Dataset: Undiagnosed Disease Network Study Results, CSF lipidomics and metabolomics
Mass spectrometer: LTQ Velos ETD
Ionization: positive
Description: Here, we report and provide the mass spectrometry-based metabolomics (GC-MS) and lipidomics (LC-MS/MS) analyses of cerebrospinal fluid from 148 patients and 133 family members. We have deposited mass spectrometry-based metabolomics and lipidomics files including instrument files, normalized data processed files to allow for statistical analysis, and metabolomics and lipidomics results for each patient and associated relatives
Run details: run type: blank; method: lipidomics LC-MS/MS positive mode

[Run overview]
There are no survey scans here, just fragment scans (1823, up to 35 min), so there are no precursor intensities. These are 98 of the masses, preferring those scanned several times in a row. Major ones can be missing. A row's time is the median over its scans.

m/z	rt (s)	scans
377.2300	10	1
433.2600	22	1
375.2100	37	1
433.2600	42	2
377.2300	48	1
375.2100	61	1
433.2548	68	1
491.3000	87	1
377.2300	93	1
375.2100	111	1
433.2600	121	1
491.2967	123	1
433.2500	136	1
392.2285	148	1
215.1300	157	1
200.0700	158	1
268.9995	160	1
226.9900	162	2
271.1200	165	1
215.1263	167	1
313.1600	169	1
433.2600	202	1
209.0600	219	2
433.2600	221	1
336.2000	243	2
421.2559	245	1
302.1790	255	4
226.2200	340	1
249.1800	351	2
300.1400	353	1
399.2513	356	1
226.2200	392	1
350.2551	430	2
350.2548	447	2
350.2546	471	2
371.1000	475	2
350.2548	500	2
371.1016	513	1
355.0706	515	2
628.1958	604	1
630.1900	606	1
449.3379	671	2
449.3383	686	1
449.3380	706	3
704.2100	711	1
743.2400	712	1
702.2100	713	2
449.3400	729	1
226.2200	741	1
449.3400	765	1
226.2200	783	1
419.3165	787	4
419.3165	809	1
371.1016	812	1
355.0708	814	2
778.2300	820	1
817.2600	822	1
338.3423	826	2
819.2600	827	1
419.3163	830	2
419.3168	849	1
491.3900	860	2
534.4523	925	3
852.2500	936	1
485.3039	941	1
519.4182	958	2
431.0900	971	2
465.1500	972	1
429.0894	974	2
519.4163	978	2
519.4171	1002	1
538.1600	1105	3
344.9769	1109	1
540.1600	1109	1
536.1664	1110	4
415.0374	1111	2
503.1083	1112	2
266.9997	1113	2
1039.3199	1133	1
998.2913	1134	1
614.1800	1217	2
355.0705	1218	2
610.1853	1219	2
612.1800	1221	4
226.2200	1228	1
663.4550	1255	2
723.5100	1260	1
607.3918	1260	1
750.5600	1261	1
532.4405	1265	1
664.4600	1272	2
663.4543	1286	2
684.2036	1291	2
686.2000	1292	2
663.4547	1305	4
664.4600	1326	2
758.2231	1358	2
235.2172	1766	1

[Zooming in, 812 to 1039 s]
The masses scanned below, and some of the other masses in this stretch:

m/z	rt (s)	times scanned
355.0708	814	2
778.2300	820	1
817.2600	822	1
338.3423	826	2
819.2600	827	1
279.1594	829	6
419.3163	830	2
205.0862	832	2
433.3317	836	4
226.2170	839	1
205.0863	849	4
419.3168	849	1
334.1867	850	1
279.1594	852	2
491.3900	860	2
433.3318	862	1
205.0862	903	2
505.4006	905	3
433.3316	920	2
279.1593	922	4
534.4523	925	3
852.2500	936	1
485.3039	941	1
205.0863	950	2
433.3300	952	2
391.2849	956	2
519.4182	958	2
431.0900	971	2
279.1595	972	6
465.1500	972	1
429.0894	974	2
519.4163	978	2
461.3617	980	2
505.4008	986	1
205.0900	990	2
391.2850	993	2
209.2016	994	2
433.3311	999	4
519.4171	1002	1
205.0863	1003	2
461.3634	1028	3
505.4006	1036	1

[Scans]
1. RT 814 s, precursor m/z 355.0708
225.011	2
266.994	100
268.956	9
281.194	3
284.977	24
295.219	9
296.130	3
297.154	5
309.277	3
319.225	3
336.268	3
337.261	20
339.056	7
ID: Reads as siloxane background ion. This scan alone may not settle the call.

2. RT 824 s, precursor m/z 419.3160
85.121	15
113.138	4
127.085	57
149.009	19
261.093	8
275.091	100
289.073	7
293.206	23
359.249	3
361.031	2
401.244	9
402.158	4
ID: Tentative composition C26H43O4+. This scan alone may not settle the call. Some main peaks are unassigned, so the spectrum may be mixed.

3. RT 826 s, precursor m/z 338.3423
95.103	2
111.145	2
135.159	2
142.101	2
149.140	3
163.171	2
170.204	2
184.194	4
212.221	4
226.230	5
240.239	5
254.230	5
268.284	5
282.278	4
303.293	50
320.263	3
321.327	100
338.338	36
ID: Tentative composition C22H44NO+. This scan alone may not settle the call. Some main peaks are unassigned, so the spectrum may be mixed.

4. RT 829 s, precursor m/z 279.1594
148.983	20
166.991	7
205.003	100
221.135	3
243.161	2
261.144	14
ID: The ion is C16H23O4+. This scan alone may not settle the call. Some main peaks are unassigned, so the spectrum may be mixed.

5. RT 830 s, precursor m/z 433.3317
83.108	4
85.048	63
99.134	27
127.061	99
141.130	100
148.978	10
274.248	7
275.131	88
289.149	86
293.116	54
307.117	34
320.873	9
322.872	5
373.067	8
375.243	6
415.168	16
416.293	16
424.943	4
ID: Tentative composition C27H45O4+. This scan alone may not settle the call. Some main peaks are unassigned, so the spectrum may be mixed.

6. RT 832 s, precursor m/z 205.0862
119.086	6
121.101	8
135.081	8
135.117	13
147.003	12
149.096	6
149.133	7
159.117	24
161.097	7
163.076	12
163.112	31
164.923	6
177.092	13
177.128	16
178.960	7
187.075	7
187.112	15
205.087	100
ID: The ion is C12H13O3+. This scan alone may not settle the call.

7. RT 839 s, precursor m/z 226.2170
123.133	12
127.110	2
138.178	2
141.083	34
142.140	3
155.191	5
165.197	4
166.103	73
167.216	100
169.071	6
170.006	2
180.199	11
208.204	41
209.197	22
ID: Tentative composition C14H28NO+. This scan alone may not settle the call. Some main peaks are unassigned, so the spectrum may be mixed.

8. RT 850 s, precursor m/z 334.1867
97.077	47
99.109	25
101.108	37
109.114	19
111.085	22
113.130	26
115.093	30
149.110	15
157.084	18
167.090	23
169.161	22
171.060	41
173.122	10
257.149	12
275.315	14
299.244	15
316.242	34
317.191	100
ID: By mass alone: 101.108 C5H13N2+, 97.077 C5H9N2+. No formula scored well. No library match.

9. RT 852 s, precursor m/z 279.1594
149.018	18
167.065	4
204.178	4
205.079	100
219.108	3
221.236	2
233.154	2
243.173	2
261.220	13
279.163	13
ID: The ion is C16H23O4+. This scan alone may not settle the call. Some main peaks are unassigned, so the spectrum may be mixed.

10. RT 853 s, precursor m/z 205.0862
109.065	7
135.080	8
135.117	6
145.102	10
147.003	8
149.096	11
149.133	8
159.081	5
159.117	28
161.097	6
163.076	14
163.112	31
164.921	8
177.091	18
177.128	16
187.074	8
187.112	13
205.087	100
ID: The ion is C12H13O3+. This scan alone may not settle the call.

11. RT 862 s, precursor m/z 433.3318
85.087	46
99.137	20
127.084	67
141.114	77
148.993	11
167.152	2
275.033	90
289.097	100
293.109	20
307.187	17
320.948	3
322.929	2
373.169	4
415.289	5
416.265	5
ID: Tentative composition C27H45O4+. This scan alone may not settle the call. Some main peaks are unassigned, so the spectrum may be mixed.

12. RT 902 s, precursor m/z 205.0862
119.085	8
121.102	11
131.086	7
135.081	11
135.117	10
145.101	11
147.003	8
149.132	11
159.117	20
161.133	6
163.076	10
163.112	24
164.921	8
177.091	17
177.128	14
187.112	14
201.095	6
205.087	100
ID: Tentative composition C12H13O3+. This scan alone may not settle the call.

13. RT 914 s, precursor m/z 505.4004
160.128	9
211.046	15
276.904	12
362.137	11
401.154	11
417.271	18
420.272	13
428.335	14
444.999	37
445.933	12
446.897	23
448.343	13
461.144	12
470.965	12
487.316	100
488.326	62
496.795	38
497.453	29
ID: Tentative composition C30H53N2O4+. This scan alone may not settle the call. Some main peaks are unassigned, so the spectrum may be mixed.

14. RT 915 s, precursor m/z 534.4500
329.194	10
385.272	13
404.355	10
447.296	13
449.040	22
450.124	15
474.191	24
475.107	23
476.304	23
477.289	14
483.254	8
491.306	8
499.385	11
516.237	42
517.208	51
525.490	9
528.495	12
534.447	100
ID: Tentative composition C33H60NO4+. This scan alone may not settle the call. Some main peaks are unassigned, so the spectrum may be mixed.

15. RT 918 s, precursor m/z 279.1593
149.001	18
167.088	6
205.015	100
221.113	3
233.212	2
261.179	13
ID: The ion is C16H23O4+. This scan alone may not settle the call. Some main peaks are unassigned, so the spectrum may be mixed.

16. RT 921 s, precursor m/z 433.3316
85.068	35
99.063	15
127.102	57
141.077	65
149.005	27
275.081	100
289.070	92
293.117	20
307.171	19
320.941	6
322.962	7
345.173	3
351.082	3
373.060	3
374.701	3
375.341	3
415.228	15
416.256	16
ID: Tentative composition C27H45O4+. This scan alone may not settle the call. Some main peaks are unassigned, so the spectrum may be mixed.

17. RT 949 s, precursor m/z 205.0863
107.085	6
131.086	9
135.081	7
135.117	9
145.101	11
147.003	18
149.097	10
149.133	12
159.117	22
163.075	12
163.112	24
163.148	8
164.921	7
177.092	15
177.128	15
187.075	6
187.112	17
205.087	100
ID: Tentative composition C12H13O3+. This scan alone may not settle the call.

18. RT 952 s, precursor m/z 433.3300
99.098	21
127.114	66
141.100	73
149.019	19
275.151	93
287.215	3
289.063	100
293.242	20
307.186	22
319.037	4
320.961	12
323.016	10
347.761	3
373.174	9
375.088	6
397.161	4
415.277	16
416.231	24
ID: Tentative composition C27H45O4+. This scan alone may not settle the call. Some main peaks are unassigned, so the spectrum may be mixed.

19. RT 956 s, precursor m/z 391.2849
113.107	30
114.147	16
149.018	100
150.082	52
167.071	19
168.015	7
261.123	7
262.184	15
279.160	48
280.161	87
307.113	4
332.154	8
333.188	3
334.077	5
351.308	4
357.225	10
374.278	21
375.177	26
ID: Tentative composition C24H39O4+. Some main peaks are unassigned, so the spectrum may be mixed.

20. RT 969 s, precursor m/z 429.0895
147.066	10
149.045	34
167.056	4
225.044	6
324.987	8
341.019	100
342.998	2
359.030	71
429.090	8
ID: Reads as siloxane background ion.

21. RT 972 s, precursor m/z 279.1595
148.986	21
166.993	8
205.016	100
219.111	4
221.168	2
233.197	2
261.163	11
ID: The ion is C16H23O4+. This scan alone may not settle the call. Some main peaks are unassigned, so the spectrum may be mixed.

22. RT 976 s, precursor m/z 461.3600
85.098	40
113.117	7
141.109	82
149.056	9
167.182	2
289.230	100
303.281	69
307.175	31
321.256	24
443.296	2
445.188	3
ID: Tentative composition C29H49O4+. This scan alone may not settle the call. Some main peaks are unassigned, so the spectrum may be mixed.

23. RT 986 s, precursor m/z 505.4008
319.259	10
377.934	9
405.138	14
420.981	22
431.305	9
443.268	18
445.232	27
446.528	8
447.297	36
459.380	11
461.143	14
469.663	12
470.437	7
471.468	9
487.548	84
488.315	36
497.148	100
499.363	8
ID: Tentative composition C30H53N2O4+. This scan alone may not settle the call. Some main peaks are unassigned, so the spectrum may be mixed.

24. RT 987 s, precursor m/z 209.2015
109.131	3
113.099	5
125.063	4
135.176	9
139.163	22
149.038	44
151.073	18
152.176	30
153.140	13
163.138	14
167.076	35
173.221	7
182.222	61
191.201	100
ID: Precursor loses C4H8 to 153.140. By mass alone: 153.140 C9H17N2+. No formula scored well. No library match.

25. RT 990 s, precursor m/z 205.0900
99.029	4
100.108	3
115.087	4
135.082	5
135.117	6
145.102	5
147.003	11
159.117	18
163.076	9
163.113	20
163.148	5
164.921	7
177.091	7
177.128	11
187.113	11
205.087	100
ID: No formula scored well. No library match.

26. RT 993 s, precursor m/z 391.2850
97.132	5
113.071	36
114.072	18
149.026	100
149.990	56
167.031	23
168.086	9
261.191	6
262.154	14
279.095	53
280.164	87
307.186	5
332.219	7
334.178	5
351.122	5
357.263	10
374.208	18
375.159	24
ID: Tentative composition C24H39O4+. Some main peaks are unassigned, so the spectrum may be mixed.

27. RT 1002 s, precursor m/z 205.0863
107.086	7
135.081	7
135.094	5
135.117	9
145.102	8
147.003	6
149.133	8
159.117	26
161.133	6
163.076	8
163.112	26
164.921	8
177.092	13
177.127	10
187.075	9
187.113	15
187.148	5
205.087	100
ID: Tentative composition C12H13O3+. This scan alone may not settle the call.

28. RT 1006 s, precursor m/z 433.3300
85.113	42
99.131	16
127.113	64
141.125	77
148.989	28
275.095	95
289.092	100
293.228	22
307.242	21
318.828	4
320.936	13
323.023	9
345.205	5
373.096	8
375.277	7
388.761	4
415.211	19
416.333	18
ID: Tentative composition C27H45O4+. Some main peaks are unassigned, so the spectrum may be mixed.

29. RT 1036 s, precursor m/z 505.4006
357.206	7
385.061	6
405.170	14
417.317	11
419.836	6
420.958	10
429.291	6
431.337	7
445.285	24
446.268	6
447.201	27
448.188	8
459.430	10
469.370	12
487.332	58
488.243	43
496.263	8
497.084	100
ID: Tentative composition C30H53N2O4+. This scan alone may not settle the call. Some main peaks are unassigned, so the spectrum may be mixed.

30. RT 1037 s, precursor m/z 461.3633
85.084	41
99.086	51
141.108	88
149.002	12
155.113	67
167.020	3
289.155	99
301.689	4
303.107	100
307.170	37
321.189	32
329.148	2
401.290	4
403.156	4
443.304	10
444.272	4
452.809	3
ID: Tentative composition C29H49O4+. This scan alone may not settle the call. Some main peaks are unassigned, so the spectrum may be mixed.

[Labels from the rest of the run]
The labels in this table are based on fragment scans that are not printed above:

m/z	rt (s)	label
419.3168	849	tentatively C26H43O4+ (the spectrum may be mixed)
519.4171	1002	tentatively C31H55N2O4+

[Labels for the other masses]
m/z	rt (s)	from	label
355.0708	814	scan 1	probably a siloxane background ion
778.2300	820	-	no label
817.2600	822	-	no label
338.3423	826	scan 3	tentatively C22H44NO+ (the spectrum may be mixed)
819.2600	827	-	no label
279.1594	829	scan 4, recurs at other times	probably C16H23O4+ (the spectrum may be mixed) (perhaps background, or a peak's tail)
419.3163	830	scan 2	tentatively C26H43O4+ (the spectrum may be mixed)
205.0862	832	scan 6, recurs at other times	probably C12H13O3+ (perhaps background, or a peak's tail)
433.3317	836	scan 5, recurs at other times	tentatively C27H45O4+ (the spectrum may be mixed) (perhaps background, or a peak's tail)
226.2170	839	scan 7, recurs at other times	tentatively C14H28NO+ (the spectrum may be mixed) (perhaps background, or a peak's tail)
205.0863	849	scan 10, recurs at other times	probably C12H13O3+ (perhaps background, or a peak's tail)
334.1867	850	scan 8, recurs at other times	no label (perhaps background, or a peak's tail)
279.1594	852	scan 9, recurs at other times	probably C16H23O4+ (the spectrum may be mixed) (perhaps background, or a peak's tail)
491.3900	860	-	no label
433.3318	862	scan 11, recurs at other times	tentatively C27H45O4+ (the spectrum may be mixed) (perhaps background, or a peak's tail)
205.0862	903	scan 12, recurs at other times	tentatively C12H13O3+ (perhaps background, or a peak's tail)
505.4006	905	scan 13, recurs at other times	tentatively C30H53N2O4+ (the spectrum may be mixed) (perhaps background, or a peak's tail)
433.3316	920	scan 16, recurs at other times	tentatively C27H45O4+ (the spectrum may be mixed) (perhaps background, or a peak's tail)
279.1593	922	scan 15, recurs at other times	probably C16H23O4+ (the spectrum may be mixed) (perhaps background, or a peak's tail)
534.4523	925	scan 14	tentatively C33H60NO4+ (the spectrum may be mixed)
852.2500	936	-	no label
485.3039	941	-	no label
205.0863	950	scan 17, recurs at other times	tentatively C12H13O3+ (perhaps background, or a peak's tail)
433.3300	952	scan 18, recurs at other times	tentatively C27H45O4+ (the spectrum may be mixed) (perhaps background, or a peak's tail)
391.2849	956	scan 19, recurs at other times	tentatively C24H39O4+ (the spectrum may be mixed) (perhaps background, or a peak's tail)
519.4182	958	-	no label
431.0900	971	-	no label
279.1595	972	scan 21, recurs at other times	probably C16H23O4+ (the spectrum may be mixed) (perhaps background, or a peak's tail)
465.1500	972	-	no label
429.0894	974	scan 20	probably a siloxane background ion
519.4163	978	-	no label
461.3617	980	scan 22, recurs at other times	tentatively C29H49O4+ (the spectrum may be mixed) (perhaps background, or a peak's tail)
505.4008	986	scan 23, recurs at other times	tentatively C30H53N2O4+ (the spectrum may be mixed) (perhaps background, or a peak's tail)
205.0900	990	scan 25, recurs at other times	no label (perhaps background, or a peak's tail)
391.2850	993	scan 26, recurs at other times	tentatively C24H39O4+ (the spectrum may be mixed) (perhaps background, or a peak's tail)
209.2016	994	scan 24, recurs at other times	no label (perhaps background, or a peak's tail)
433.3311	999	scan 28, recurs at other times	tentatively C27H45O4+ (the spectrum may be mixed) (perhaps background, or a peak's tail)
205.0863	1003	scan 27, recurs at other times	tentatively C12H13O3+ (perhaps background, or a peak's tail)
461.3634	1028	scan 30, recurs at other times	tentatively C29H49O4+ (the spectrum may be mixed) (perhaps background, or a peak's tail)
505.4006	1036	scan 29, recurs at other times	tentatively C30H53N2O4+ (the spectrum may be mixed) (perhaps background, or a peak's tail)